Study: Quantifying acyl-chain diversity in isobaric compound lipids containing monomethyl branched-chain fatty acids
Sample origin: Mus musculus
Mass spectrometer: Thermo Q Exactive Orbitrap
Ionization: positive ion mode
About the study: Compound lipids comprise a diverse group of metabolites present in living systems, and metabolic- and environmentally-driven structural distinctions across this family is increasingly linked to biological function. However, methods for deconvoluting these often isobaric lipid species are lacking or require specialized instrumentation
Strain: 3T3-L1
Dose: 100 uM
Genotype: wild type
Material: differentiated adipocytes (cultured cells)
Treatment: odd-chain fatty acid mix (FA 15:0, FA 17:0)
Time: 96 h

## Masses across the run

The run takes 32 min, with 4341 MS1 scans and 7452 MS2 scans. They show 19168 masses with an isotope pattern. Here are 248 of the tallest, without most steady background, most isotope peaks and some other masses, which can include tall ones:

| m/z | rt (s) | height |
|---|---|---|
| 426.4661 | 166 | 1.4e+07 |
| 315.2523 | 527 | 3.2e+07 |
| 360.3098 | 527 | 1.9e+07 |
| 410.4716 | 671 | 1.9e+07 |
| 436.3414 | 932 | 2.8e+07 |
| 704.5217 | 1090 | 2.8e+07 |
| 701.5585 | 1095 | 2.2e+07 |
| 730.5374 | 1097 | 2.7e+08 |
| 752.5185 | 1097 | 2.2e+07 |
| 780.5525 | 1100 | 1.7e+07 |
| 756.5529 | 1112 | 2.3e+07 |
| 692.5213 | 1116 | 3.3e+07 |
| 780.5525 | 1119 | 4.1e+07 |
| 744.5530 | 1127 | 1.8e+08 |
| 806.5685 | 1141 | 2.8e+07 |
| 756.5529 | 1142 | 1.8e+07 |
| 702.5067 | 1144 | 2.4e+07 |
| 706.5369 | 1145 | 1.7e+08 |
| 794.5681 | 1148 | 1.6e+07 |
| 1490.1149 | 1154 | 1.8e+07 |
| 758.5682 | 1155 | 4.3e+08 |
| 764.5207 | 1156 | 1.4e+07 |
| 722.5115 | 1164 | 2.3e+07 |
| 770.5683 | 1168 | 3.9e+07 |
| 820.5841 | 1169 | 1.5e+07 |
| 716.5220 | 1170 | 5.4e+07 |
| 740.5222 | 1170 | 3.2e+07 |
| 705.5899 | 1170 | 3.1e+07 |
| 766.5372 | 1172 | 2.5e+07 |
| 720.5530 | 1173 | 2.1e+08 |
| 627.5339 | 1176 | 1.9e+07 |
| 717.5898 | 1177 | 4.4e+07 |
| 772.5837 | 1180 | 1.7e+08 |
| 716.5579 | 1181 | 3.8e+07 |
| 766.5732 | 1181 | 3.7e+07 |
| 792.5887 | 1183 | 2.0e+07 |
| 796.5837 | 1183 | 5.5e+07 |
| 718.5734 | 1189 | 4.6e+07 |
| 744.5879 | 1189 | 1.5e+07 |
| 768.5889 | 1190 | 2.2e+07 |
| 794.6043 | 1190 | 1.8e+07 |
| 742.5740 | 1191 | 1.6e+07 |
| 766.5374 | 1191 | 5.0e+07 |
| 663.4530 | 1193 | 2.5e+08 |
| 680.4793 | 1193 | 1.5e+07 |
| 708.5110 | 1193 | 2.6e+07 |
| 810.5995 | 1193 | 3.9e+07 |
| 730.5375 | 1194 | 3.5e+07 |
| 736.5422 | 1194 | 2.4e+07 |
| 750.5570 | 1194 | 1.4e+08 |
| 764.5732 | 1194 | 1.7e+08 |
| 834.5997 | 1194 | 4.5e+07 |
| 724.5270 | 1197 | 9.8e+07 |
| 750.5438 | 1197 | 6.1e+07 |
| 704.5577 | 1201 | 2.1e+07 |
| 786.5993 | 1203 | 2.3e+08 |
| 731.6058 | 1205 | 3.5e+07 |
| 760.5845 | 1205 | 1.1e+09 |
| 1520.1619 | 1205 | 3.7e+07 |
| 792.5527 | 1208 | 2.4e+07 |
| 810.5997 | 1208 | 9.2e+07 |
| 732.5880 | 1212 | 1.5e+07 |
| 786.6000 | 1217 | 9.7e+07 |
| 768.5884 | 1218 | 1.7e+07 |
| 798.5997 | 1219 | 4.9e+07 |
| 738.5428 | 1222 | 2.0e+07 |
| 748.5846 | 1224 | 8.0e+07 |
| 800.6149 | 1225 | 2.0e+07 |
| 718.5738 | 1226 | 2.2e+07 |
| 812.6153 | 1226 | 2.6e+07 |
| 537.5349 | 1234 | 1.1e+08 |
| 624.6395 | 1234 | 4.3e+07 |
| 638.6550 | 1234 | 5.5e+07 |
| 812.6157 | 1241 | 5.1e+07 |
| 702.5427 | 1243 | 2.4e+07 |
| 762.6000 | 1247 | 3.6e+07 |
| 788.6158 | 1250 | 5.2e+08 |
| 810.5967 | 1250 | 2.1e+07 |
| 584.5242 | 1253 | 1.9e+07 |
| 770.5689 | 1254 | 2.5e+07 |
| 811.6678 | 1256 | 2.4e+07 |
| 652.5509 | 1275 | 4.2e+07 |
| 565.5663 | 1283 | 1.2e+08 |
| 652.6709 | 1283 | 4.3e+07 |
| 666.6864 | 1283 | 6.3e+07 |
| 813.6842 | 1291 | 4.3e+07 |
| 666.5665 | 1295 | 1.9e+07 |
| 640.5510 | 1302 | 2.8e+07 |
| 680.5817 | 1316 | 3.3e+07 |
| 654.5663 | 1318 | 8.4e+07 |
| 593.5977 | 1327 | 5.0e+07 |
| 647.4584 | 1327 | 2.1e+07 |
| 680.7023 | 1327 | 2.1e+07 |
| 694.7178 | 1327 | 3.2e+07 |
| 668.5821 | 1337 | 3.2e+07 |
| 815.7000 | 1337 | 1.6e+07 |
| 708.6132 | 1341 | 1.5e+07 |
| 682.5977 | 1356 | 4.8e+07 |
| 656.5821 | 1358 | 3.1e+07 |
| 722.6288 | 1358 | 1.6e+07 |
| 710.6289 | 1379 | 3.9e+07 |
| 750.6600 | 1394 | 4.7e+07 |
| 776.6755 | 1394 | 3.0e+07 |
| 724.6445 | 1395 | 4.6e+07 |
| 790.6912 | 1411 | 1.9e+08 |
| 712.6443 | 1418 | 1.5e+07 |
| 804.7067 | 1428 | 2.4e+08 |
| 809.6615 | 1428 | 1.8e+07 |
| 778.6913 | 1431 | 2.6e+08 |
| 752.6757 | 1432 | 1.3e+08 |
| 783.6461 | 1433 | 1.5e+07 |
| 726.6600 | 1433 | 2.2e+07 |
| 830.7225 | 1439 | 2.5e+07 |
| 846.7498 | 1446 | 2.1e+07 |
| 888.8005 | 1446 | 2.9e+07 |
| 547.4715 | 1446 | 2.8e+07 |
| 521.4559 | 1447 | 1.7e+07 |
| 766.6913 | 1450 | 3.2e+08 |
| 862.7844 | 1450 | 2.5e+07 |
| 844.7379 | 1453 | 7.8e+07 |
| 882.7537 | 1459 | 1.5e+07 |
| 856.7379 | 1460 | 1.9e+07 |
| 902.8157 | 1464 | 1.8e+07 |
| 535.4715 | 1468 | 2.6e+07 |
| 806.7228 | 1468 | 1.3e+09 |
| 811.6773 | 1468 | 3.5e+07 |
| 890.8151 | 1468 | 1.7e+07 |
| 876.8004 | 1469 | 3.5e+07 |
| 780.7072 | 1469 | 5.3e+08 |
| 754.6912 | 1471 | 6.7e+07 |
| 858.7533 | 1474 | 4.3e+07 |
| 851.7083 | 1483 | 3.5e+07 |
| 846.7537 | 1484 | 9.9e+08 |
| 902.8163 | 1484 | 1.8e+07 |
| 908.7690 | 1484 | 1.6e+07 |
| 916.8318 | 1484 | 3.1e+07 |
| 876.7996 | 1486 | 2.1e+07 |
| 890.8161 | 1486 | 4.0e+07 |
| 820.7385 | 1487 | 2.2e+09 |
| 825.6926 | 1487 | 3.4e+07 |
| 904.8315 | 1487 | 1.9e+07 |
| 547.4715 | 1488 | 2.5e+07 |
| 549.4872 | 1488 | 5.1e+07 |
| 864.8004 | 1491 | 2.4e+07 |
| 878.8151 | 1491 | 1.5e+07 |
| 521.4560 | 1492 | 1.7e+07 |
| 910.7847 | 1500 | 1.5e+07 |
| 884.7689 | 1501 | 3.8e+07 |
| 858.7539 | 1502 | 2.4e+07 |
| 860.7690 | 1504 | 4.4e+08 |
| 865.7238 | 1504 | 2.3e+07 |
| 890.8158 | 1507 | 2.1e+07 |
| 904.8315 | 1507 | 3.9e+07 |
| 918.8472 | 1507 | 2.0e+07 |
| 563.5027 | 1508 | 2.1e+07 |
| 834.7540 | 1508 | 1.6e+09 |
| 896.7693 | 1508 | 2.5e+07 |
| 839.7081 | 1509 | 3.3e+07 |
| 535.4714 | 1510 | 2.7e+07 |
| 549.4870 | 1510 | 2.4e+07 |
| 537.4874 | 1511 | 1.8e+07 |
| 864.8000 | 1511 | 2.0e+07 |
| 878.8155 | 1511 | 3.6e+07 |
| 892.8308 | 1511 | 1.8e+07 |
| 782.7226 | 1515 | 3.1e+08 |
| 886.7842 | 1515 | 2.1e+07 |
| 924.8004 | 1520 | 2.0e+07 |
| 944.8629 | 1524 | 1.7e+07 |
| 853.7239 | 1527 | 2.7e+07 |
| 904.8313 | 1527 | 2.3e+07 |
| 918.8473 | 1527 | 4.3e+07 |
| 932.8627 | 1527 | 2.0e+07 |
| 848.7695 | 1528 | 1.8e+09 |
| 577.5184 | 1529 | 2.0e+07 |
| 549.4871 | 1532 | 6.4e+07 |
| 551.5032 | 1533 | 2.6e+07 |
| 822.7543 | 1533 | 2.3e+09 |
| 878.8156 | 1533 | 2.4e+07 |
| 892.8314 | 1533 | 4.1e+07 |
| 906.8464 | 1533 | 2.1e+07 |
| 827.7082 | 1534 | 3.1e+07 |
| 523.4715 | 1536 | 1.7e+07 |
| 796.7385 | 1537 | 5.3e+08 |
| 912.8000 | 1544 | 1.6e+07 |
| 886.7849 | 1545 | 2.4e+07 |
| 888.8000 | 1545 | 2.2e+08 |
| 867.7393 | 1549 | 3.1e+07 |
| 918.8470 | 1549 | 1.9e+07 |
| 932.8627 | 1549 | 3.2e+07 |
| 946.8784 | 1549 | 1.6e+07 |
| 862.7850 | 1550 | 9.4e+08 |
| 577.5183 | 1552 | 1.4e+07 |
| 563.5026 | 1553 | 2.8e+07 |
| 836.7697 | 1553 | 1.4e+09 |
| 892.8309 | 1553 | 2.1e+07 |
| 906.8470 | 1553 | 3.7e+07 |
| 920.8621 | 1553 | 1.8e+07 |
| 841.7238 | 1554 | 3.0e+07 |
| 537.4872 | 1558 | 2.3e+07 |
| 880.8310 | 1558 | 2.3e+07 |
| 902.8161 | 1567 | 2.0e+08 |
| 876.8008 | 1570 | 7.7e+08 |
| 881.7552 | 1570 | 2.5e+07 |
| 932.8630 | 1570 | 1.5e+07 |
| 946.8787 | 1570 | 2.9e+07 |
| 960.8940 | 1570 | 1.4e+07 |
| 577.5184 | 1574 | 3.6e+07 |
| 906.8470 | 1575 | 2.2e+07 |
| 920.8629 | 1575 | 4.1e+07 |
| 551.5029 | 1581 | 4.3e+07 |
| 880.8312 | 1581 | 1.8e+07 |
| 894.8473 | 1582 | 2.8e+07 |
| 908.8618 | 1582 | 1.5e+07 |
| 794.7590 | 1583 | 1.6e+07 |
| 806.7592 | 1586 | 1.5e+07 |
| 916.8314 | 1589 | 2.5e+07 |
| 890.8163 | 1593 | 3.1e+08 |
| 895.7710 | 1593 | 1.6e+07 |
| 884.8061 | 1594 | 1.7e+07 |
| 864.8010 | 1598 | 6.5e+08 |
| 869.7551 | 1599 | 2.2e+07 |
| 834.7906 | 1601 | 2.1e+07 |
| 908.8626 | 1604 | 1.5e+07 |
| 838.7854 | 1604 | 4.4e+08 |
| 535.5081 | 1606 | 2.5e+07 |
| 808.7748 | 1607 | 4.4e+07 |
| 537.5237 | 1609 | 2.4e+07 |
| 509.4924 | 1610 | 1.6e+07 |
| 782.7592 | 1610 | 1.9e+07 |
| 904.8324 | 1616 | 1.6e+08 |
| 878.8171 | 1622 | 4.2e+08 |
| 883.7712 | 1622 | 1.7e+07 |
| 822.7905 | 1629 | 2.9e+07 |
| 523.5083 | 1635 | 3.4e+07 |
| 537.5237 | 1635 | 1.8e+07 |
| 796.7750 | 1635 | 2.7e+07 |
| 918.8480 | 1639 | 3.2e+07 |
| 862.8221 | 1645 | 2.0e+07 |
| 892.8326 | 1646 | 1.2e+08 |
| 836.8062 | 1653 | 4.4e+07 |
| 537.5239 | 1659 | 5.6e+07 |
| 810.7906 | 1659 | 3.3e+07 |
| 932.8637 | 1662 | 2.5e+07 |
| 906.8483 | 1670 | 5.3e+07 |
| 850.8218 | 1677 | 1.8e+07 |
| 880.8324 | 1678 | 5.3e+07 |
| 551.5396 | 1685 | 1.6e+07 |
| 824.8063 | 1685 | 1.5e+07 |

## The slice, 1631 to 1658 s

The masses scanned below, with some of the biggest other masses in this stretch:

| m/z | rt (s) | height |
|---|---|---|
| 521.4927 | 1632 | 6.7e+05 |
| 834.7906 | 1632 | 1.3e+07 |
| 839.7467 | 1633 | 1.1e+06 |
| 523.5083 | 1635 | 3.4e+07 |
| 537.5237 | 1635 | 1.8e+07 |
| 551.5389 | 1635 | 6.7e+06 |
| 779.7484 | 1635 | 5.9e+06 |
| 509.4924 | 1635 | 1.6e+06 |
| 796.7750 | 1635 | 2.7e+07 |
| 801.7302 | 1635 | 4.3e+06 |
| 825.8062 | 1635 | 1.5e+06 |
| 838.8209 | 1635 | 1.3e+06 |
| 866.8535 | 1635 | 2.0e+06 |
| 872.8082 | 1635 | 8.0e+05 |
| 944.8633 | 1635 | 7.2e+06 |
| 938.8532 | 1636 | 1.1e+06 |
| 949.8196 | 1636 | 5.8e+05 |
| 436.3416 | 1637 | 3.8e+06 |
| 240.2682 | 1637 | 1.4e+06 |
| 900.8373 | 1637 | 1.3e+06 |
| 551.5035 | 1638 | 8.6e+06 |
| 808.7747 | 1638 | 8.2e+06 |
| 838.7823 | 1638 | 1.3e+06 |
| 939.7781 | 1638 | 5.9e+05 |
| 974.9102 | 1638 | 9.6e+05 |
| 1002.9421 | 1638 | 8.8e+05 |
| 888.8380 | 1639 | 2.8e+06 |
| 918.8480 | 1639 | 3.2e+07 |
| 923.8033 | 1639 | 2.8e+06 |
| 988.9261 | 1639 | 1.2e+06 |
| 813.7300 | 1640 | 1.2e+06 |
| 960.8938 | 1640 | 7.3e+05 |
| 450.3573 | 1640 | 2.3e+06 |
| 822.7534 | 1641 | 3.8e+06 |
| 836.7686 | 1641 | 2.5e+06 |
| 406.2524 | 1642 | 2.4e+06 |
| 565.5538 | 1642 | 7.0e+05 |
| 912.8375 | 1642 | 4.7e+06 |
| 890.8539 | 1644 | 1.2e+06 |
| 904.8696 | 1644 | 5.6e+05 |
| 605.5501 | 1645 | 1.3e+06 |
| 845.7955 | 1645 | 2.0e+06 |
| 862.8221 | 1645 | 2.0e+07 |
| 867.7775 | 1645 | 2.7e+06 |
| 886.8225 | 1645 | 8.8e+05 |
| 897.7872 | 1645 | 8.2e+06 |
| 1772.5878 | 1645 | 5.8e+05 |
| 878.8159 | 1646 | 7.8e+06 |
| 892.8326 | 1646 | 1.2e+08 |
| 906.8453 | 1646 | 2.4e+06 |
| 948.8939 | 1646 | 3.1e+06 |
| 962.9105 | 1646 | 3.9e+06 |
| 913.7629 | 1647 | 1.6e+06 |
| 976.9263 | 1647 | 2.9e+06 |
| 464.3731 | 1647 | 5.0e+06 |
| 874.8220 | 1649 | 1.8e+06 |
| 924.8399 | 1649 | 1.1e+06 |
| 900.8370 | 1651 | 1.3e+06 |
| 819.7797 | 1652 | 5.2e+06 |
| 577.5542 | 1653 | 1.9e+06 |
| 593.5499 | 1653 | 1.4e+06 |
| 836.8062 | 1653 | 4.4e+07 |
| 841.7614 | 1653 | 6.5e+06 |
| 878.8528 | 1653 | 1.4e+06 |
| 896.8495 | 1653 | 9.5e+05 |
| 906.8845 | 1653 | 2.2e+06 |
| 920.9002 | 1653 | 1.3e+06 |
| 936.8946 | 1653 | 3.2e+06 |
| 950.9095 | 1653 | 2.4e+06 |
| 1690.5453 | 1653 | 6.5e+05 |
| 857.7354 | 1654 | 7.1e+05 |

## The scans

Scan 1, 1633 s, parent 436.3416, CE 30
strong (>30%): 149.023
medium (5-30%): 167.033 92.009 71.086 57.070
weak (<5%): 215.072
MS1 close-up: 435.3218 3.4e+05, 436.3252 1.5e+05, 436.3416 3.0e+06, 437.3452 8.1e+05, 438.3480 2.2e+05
C26H46NO4+; most likely C26H42O4 as [M+NH4]+. No structure assigned.
Candidates for C26H42O4 [M+NH4]+, with the chance of each: 0.11 Dinonyl phthalate, CCCCCCCCCOC(=O)c1ccccc1C(=O)OCCCCCCCCC | 0.05 Octyl decyl phthalate, CCCCCCCCCCOC(=O)c1ccccc1C(=O)OCCCCCCCC | 0.04 1-O-heptyl 2-O-undecyl benzene-1,2-dicarboxylate, CCCCCCCCCCCOC(=O)c1ccccc1C(=O)OCCCCCCC | 0.03 bis(2-ethylheptyl) benzene-1,2-dicarboxylate, CCCCCC(CC)COC(=O)c1ccccc1C(=O)OCC(CC)CCCCC | 0.77 something else
Peak formulas, by exact mass: 57.070 C4H9+ | 71.086 C5H11+ | 149.023 C8H5O3+ | 167.033 C8H7O4+

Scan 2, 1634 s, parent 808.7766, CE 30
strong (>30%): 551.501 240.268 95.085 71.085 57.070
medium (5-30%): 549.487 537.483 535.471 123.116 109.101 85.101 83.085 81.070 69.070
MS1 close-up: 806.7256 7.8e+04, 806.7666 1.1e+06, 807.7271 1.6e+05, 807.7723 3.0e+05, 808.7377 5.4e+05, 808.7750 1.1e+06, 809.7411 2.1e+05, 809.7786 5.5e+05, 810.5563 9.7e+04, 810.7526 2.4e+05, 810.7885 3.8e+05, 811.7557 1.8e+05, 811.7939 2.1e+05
Ion formula probably C51H102NO5+.
Peak formulas, by exact mass: 57.070 C4H9+ | 69.070 C5H9+ | 71.085 C5H11+ | 81.070 C6H9+ | 83.085 C6H11+ | 85.101 C6H13+ | 95.085 C7H11+ | 109.101 C8H13+ | 123.116 C9H15+ | 240.268 C16H34N+ | 551.501 C35H67O4+

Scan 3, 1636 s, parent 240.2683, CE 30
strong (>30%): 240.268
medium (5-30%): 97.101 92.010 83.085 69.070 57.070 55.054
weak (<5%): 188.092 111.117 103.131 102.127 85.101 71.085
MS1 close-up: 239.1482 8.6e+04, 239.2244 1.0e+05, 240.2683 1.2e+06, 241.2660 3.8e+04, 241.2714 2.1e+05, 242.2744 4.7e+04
The ion is C16H34N+.
Peak formulas, by exact mass: 55.054 C4H7+ | 57.070 C4H9+ | 69.070 C5H9+ | 71.085 C5H11+ | 83.085 C6H11+ | 85.101 C6H13+ | 97.101 C7H13+ | 102.127 C6H16N+ | 111.117 C8H15+ | 240.268 C16H34N+ precursor

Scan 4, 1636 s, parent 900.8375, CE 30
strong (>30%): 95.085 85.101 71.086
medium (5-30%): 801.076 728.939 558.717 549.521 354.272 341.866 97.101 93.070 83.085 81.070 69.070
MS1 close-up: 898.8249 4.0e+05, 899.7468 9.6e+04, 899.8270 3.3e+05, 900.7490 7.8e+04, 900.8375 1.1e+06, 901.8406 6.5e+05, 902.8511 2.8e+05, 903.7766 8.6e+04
Ion formula probably C58H110NO5+. Another ion of the same compound would help confirm this.
Peak formulas, by exact mass: 69.070 C5H9+ | 71.086 C5H11+ | 81.070 C6H9+ | 83.085 C6H11+ | 85.101 C6H13+ | 93.070 C7H9+ | 95.085 C7H11+ | 97.101 C7H13+

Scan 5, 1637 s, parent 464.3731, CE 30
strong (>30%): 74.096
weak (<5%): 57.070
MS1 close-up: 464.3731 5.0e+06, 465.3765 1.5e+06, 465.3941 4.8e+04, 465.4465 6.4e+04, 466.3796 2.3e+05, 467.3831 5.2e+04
Ion formula probably C28H50NO4+.
Peak formulas, by exact mass: 74.096 C4H12N+

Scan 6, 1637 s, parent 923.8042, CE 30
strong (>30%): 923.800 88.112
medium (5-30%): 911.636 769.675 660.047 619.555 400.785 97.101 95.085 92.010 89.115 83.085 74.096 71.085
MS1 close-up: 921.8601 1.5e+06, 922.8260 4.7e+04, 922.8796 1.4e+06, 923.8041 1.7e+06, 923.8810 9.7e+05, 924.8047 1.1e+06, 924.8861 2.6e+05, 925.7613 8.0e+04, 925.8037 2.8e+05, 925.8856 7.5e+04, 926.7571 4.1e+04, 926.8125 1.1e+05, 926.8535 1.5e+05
The ion is C58H108NaO6+. Another ion of the same compound would help confirm this. Some main peaks are unassigned, so the spectrum may be mixed.

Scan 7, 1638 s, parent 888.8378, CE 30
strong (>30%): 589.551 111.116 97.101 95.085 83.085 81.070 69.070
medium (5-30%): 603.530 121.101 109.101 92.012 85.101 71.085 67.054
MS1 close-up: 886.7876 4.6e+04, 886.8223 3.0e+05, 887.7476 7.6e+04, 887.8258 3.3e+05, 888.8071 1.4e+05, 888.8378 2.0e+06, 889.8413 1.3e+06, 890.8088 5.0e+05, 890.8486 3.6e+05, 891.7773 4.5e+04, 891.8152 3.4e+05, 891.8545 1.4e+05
Ion formula probably C57H110NO5+.
Peak formulas, by exact mass: 67.054 C5H7+ | 69.070 C5H9+ | 71.085 C5H11+ | 81.070 C6H9+ | 83.085 C6H11+ | 85.101 C6H13+ | 95.085 C7H11+ | 97.101 C7H13+ | 109.101 C8H13+ | 111.116 C8H15+ | 121.101 C9H13+

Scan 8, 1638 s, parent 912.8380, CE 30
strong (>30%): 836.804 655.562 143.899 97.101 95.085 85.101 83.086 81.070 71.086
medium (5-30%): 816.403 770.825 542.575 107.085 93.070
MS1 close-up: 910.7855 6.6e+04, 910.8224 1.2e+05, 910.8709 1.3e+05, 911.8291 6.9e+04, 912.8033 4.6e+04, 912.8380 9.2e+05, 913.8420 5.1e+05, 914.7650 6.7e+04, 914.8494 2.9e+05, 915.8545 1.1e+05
Ion formula probably C59H110NO5+.
Peak formulas, by exact mass: 71.086 C5H11+ | 81.070 C6H9+ | 83.086 C6H11+ | 85.101 C6H13+ | 93.070 C7H9+ | 95.085 C7H11+ | 97.101 C7H13+ | 107.085 C8H11+ | 836.804 C53H106NO5+ loss of C6H4

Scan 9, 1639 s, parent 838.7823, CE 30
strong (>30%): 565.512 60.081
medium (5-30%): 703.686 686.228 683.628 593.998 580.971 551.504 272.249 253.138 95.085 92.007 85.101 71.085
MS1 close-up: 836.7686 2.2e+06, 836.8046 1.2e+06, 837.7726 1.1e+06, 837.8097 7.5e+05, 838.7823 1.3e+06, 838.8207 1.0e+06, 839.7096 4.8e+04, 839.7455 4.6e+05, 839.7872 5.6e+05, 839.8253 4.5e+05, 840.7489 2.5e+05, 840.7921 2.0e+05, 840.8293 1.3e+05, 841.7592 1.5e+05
The ion is C52H104NO6+. A better scan would help confirm this.

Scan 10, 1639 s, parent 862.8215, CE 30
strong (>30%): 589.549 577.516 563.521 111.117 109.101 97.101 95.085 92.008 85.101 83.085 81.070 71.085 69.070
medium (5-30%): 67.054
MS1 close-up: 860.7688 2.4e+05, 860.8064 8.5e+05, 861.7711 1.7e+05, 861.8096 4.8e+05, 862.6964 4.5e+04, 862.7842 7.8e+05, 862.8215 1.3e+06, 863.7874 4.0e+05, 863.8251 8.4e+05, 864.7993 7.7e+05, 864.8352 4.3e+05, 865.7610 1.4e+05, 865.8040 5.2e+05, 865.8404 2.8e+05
Ion formula probably C55H108NO5+.
Peak formulas, by exact mass: 67.054 C5H7+ | 69.070 C5H9+ | 71.085 C5H11+ | 81.070 C6H9+ | 83.085 C6H11+ | 85.101 C6H13+ | 95.085 C7H11+ | 97.101 C7H13+ | 109.101 C8H13+ | 111.117 C8H15+ | 577.516 C37H69O4+

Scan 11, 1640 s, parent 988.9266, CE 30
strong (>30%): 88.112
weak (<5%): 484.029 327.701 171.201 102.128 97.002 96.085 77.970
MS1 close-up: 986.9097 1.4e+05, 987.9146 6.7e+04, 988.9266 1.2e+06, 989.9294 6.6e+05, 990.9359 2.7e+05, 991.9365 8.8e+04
Ion formula probably C63H122NO6+.

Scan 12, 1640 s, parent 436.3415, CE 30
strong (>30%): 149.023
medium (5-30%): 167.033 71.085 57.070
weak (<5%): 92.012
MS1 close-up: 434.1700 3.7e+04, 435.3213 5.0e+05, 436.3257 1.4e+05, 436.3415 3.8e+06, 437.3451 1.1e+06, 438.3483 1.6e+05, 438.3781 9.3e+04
C26H46NO4+; most likely C26H42O4 as [M+NH4]+. No structure assigned.
Candidates for C26H42O4 [M+NH4]+, with the chance of each: 0.11 Dinonyl phthalate, CCCCCCCCCOC(=O)c1ccccc1C(=O)OCCCCCCCCC | 0.05 Octyl decyl phthalate, CCCCCCCCCCOC(=O)c1ccccc1C(=O)OCCCCCCCC | 0.04 1-O-heptyl 2-O-undecyl benzene-1,2-dicarboxylate, CCCCCCCCCCCOC(=O)c1ccccc1C(=O)OCCCCCCC | 0.03 bis(2-ethylheptyl) benzene-1,2-dicarboxylate, CCCCCC(CC)COC(=O)c1ccccc1C(=O)OCC(CC)CCCCC | 0.77 something else
Peak formulas, by exact mass: 57.070 C4H9+ | 71.085 C5H11+ | 149.023 C8H5O3+ | 167.033 C8H7O4+

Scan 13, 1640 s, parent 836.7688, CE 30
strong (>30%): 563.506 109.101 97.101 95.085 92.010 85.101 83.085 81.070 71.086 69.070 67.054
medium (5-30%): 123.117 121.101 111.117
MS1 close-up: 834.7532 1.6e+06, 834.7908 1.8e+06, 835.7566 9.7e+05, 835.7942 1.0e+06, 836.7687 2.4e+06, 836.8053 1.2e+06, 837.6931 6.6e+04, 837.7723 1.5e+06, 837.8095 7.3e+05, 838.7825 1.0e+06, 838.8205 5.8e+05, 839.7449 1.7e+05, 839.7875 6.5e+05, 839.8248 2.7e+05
C52H102NO6+; most likely C52H98O6 as [M+NH4]+. No structure assigned. Likely class: Glycerolipids.
Peak formulas, by exact mass: 67.054 C5H7+ | 69.070 C5H9+ | 71.086 C5H11+ | 81.070 C6H9+ | 83.085 C6H11+ | 85.101 C6H13+ | 95.085 C7H11+ | 97.101 C7H13+ | 109.101 C8H13+ | 111.117 C8H15+ | 121.101 C9H13+ | 123.117 C9H15+

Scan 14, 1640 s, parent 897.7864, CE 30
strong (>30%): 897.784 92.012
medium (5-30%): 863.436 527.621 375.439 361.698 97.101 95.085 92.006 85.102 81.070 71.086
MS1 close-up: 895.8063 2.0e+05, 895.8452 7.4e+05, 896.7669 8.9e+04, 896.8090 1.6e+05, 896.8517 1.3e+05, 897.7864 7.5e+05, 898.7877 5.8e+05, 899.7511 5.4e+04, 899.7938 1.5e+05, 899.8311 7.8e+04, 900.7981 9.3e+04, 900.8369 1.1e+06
The ion is C56H106NaO6+. Another ion of the same compound would help confirm this.

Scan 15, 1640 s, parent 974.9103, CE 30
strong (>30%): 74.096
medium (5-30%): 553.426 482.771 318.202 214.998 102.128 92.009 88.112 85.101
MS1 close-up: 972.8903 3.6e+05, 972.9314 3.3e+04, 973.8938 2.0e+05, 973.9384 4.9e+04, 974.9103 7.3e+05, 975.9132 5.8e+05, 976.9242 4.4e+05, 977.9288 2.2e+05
Ion formula probably C62H120NO6+.
Peak formulas, by exact mass: 85.101 C6H13+

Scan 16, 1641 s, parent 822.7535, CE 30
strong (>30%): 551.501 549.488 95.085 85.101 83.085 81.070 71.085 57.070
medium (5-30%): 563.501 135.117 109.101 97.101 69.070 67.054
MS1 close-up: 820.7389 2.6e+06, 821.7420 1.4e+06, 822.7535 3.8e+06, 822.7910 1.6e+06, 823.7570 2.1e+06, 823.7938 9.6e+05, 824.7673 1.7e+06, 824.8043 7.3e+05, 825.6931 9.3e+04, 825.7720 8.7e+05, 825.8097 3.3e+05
[M+NH4]+ of TG 48:1, C51H96O6 (rule-based lipid annotation).
Peak formulas, by exact mass: 57.070 C4H9+ | 67.054 C5H7+ | 69.070 C5H9+ | 71.085 C5H11+ | 81.070 C6H9+ | 83.085 C6H11+ | 85.101 C6H13+ | 95.085 C7H11+ | 97.101 C7H13+ | 109.101 C8H13+ | 135.117 C10H15+ | 549.488 C35H65O4+ | 551.501 C35H67O4+ | 563.501 C36H67O4+

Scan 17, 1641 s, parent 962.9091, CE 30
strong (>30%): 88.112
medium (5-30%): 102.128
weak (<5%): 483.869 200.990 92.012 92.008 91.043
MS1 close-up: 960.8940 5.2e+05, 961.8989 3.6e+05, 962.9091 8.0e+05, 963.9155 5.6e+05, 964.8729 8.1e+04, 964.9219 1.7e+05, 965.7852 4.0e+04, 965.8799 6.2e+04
The ion is C61H120NO6+.

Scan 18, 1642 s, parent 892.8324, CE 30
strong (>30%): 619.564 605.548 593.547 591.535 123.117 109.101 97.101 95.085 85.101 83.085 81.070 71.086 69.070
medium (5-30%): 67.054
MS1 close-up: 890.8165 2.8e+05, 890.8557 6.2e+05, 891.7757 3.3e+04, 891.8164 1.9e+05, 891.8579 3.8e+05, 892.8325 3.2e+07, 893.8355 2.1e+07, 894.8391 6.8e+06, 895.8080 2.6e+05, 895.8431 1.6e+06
Elutes with scan 14, and together they fit one molecule, C56H106O6, as [M+Na]+ there and [M+NH4]+ here. [M+NH4]+ of TG 53:1, C56H106O6 (rule-based lipid annotation).
Peak formulas, by exact mass: 67.054 C5H7+ | 69.070 C5H9+ | 71.086 C5H11+ | 81.070 C6H9+ | 83.085 C6H11+ | 85.101 C6H13+ | 95.085 C7H11+ | 97.101 C7H13+ | 109.101 C8H13+ | 123.117 C9H15+ | 591.535 C38H71O4+ | 593.547 C38H73O4+ | 605.548 C39H73O4+ | 619.564 C40H75O4+

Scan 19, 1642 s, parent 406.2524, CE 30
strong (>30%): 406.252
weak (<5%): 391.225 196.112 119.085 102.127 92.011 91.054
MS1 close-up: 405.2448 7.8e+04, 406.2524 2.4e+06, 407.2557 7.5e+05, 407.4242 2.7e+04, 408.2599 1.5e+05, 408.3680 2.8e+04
Tentatively diAMS, CC(C)(c1ccccc1)c1ccc(Nc2ccc(C(C)(C)c3ccccc3)cc2)cc1 (C30H31N, [M+H]+). Likely class: Benzene and substituted derivatives.
Candidates for C30H31N [M+H]+, with the chance of each: 0.68 diAMS, CC(C)(c1ccccc1)c1ccc(Nc2ccc(C(C)(C)c3ccccc3)cc2)cc1 | 0.32 something else
Peak formulas, by exact mass: 91.054 C7H7+ | 102.127 C6H16N+ | 119.085 C9H11+ | 196.112 C14H14N+ | 406.252 C30H32N+ precursor

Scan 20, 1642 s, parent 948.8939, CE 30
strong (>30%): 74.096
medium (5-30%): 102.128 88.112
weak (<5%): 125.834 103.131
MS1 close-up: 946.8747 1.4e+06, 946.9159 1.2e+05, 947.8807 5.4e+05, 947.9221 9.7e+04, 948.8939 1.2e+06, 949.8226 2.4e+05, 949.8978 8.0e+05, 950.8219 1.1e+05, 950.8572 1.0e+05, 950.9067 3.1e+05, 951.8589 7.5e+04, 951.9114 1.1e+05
Ion formula probably C60H118NO6+. A better scan would help confirm this.

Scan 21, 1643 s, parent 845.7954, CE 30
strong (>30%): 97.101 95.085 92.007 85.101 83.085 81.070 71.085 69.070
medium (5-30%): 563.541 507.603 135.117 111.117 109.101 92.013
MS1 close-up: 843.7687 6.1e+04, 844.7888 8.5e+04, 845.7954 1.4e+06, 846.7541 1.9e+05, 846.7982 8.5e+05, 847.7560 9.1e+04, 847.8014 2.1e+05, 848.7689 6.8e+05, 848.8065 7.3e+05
Comes out with scan 10, and the two masses fit one molecule, C55H104O5, as [M+NH4]+ there and [M+H]+ here. So this ion is probably C55H105O5+.
Peak formulas, by exact mass: 69.070 C5H9+ | 71.085 C5H11+ | 81.070 C6H9+ | 83.085 C6H11+ | 85.101 C6H13+ | 95.085 C7H11+ | 97.101 C7H13+ | 109.101 C8H13+ | 111.117 C8H15+ | 135.117 C10H15+

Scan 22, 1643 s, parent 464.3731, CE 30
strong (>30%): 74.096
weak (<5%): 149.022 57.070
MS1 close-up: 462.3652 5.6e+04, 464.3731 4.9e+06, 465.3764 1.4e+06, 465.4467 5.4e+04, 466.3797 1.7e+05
Ion formula probably C28H50NO4+.
Peak formulas, by exact mass: 74.096 C4H12N+

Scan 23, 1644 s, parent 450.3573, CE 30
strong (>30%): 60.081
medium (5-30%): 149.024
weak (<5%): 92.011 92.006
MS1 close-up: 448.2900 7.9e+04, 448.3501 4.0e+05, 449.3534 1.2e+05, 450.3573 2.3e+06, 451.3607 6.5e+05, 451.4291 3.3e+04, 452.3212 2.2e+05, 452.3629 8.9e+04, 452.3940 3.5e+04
The ion is C27H48NO4+.
Peak formulas, by exact mass: 60.081 C3H10N+ | 149.024 C8H5O3+

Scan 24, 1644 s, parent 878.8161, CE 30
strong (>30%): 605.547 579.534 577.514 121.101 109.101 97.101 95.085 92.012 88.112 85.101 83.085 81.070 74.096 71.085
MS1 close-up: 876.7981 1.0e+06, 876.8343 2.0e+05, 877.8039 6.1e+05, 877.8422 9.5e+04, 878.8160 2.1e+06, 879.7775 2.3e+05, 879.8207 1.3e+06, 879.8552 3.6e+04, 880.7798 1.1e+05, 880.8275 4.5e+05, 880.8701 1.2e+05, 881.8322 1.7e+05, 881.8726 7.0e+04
The ion is C55H108NO6+.
Peak formulas, by exact mass: 71.085 C5H11+ | 81.070 C6H9+ | 83.085 C6H11+ | 85.101 C6H13+ | 95.085 C7H11+ | 97.101 C7H13+ | 109.101 C8H13+ | 121.101 C9H13+ | 579.534 C37H71O4+

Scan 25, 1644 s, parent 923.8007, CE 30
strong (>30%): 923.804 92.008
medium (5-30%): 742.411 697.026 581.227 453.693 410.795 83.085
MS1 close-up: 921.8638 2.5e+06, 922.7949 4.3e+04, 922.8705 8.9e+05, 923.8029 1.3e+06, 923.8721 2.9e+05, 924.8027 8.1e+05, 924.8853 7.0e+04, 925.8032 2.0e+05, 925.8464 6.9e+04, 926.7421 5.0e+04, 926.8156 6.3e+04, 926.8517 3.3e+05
Ion formula probably C58H108NaO6+. Another ion of the same compound would help confirm this.

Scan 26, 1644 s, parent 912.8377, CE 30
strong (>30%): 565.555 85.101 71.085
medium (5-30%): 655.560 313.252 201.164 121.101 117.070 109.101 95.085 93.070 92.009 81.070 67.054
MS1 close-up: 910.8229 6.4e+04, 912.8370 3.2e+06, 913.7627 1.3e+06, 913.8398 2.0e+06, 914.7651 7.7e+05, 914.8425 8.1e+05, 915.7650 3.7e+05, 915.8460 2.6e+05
Ion formula probably C59H110NO5+.
Peak formulas, by exact mass: 67.054 C5H7+ | 71.085 C5H11+ | 81.070 C6H9+ | 85.101 C6H13+ | 93.070 C7H9+ | 95.085 C7H11+ | 109.101 C8H13+ | 117.070 C9H9+ | 121.101 C9H13+ | 201.164 C15H21+ | 313.252 C22H33O+ | 565.555 C37H73O3+

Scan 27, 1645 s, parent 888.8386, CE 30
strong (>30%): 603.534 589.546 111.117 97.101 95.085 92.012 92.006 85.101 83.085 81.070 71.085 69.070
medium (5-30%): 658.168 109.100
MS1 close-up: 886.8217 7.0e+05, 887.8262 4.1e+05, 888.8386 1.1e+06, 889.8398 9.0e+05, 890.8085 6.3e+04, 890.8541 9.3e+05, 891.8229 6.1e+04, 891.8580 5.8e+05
The ion is C57H110NO5+.
Peak formulas, by exact mass: 69.070 C5H9+ | 71.085 C5H11+ | 81.070 C6H9+ | 83.085 C6H11+ | 85.101 C6H13+ | 95.085 C7H11+ | 97.101 C7H13+ | 109.100 C8H13+ | 111.117 C8H15+ | 603.534 C39H71O4+

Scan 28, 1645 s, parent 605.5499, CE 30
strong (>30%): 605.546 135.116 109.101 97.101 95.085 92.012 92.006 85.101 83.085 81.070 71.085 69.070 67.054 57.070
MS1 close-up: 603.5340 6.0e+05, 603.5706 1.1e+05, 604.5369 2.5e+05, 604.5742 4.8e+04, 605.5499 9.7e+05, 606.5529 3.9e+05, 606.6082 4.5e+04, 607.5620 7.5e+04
The ion is C39H73O4+.
Peak formulas, by exact mass: 57.070 C4H9+ | 67.054 C5H7+ | 69.070 C5H9+ | 71.085 C5H11+ | 81.070 C6H9+ | 83.085 C6H11+ | 85.101 C6H13+ | 95.085 C7H11+ | 97.101 C7H13+ | 109.101 C8H13+ | 135.116 C10H15+ | 605.546 C39H73O4+ precursor

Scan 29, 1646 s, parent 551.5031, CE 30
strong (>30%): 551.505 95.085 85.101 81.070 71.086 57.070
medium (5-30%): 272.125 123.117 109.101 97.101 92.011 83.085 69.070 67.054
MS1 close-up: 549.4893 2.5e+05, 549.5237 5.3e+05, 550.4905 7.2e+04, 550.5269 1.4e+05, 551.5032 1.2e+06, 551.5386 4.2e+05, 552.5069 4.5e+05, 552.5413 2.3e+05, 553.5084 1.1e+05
The ion is C35H67O4+.
Peak formulas, by exact mass: 57.070 C4H9+ | 67.054 C5H7+ | 69.070 C5H9+ | 71.086 C5H11+ | 81.070 C6H9+ | 83.085 C6H11+ | 85.101 C6H13+ | 95.085 C7H11+ | 97.101 C7H13+ | 109.101 C8H13+ | 123.117 C9H15+ | 551.505 C35H67O4+ precursor

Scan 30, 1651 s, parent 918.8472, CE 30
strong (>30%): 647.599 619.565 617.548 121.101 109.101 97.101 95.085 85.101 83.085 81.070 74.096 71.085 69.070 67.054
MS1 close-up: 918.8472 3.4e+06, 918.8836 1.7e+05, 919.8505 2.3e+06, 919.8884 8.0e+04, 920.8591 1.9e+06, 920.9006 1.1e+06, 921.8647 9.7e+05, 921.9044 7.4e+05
This mass peaks at the same time as that of scan 6, and together they fit one molecule, C58H108O6, as [M+Na]+ there and [M+NH4]+ here. The ion is then C58H112NO6+.
Peak formulas, by exact mass: 67.054 C5H7+ | 69.070 C5H9+ | 71.085 C5H11+ | 81.070 C6H9+ | 83.085 C6H11+ | 85.101 C6H13+ | 95.085 C7H11+ | 97.101 C7H13+ | 109.101 C8H13+ | 121.101 C9H13+ | 617.548 C40H73O4+ | 619.565 C40H75O4+

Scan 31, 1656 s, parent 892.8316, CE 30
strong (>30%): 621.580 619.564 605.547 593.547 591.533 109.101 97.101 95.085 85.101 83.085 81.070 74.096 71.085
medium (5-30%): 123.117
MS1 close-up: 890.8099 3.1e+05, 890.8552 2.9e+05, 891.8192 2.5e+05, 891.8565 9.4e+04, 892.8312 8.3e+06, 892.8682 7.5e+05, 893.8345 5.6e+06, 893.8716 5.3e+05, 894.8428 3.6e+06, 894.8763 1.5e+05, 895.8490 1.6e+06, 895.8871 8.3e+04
This mass peaks at the same time as that of scan 14, and together they fit one molecule, C56H106O6, as [M+Na]+ there and [M+NH4]+ here. The ion is then C56H110NO6+.
Peak formulas, by exact mass: 71.085 C5H11+ | 81.070 C6H9+ | 83.085 C6H11+ | 85.101 C6H13+ | 95.085 C7H11+ | 97.101 C7H13+ | 109.101 C8H13+ | 123.117 C9H15+ | 591.533 C38H71O4+ | 593.547 C38H73O4+ | 605.547 C39H73O4+ | 619.564 C40H75O4+ | 621.580 C40H77O4+

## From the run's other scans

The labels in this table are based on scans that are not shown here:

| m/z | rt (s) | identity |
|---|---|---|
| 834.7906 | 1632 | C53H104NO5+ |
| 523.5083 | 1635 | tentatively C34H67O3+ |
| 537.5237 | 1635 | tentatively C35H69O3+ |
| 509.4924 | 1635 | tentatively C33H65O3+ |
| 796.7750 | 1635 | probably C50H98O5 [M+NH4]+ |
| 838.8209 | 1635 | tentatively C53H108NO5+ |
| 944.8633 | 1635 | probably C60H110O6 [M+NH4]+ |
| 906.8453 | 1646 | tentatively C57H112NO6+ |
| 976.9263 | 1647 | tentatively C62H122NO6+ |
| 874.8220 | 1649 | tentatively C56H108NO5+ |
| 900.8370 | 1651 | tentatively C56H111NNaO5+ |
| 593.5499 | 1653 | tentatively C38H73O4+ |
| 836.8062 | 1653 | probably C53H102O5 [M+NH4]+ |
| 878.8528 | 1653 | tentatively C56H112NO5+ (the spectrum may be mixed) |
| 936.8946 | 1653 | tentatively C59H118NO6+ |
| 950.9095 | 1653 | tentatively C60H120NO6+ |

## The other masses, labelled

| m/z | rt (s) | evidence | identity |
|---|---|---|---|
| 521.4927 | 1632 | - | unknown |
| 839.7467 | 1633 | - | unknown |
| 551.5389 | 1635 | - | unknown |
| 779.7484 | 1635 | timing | probably [M+H]+ of the molecule that gives 796.7750 (C50H98O5) |
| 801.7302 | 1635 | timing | probably [M+Na]+ of the molecule that gives 796.7750 (C50H98O5) |
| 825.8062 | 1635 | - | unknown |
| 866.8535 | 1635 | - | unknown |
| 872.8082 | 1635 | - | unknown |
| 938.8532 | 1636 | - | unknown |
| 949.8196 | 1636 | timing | probably [M+Na]+ of the molecule that gives 944.8633 (C60H110O6) |
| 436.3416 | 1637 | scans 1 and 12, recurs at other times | probably C26H42O4 [M+NH4]+ (perhaps background, or a peak's tail) |
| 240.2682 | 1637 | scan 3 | C16H34N+ |
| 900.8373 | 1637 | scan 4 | tentatively C58H110NO5+ |
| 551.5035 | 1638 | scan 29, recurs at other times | C35H67O4+ (perhaps background, or a peak's tail) |
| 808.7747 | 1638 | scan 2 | tentatively C51H102NO5+ |
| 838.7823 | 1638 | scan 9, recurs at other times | probably C52H104NO6+ (perhaps background, or a peak's tail) |
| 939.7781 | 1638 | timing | probably [M+K]+ of the molecule that gives 918.8480 (C58H108O6) |
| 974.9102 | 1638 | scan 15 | tentatively C62H120NO6+ |
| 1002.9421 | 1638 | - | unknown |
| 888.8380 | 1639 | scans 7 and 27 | tentatively C57H110NO5+ |
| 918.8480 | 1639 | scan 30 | C58H112NO6+, which with 923.8033 and 939.7781 fits [M+NH4]+ of C58H108O6 |
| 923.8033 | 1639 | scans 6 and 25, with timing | probably [M+Na]+ of the molecule that gives 918.8480 (C58H108O6) |
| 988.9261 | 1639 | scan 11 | tentatively C63H122NO6+ |
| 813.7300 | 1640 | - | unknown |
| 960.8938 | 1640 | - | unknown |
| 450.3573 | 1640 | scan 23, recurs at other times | C27H48NO4+ (perhaps background, or a peak's tail) |
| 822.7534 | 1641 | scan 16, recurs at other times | TG 48:1, C51H96O6 [M+NH4]+ (perhaps background, or a peak's tail) |
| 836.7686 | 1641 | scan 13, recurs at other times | probably C52H98O6 [M+NH4]+ (perhaps background, or a peak's tail) |
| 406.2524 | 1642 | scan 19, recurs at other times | tentatively diAMS, C30H31N [M+H]+, usually a lab contaminant (perhaps background, or a peak's tail) |
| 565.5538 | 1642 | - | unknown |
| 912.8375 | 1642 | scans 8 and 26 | tentatively C59H110NO5+ |
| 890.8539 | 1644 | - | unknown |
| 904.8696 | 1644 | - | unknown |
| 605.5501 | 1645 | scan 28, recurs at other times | C39H73O4+ (perhaps background, or a peak's tail) |
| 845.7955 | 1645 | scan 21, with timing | probably [M+H]+ of the molecule that gives 862.8221 (tentatively C55H104O5) |
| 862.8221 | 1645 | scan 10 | tentatively C55H108NO5+, which with 845.7955 and 867.7775 fits [M+NH4]+ of C55H104O5 |
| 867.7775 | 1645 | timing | probably [M+Na]+ of the molecule that gives 862.8221 (tentatively C55H104O5) |
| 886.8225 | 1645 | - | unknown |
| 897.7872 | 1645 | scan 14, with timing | probably [M+Na]+ of the molecule that gives 892.8326 (TG 53:1) |
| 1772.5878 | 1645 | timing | probably [2M+Na]+ of the molecule that gives 892.8326 (TG 53:1) |
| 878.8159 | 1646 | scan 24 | C55H108NO6+ |
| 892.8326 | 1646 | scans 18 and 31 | TG 53:1, C56H106O6 [M+NH4]+ |
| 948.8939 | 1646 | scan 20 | tentatively C60H118NO6+ |
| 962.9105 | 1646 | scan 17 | C61H120NO6+ |
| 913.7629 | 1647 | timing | probably [M+K]+ of the molecule that gives 892.8326 (TG 53:1) |
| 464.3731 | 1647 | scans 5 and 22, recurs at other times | tentatively C28H50NO4+ (perhaps background, or a peak's tail) |
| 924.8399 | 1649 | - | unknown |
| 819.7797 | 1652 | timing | probably [M+H]+ of the molecule that gives 836.8062 (C53H102O5) |
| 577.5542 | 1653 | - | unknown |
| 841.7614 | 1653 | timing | probably [M+Na]+ of the molecule that gives 836.8062 (C53H102O5) |
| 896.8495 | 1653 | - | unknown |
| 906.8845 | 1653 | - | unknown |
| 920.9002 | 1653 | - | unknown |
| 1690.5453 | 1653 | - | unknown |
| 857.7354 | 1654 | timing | probably [M+K]+ of the molecule that gives 836.8062 (C53H102O5) |

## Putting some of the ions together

- At 1635 s, 3 masses probably come from one molecule, C50H98O5: 796.7750 [M+NH4]+, 779.7484 [M+H]+ and 801.7302 [M+Na]+.
- At 1635 s, 2 masses probably come from one molecule, C60H110O6: 944.8633 [M+NH4]+ and 949.8196 [M+Na]+.
- At 1639 s, 3 masses probably come from one molecule, C58H108O6: 918.8480 [M+NH4]+, 923.8033 [M+Na]+ and 939.7781 [M+K]+.
- At 1645 s, 3 masses probably come from one molecule, C55H104O5: 862.8221 [M+NH4]+, 845.7955 [M+H]+ and 867.7775 [M+Na]+.
- At 1646 s, 4 masses probably come from one molecule, TG 53:1 (C56H106O6): 892.8326 [M+NH4]+, 897.7872 [M+Na]+, 913.7629 [M+K]+ and 1772.5878 [2M+Na]+.
- At 1653 s, 4 masses probably come from one molecule, C53H102O5: 836.8062 [M+NH4]+, 819.7797 [M+H]+, 841.7614 [M+Na]+ and 857.7354 [M+K]+.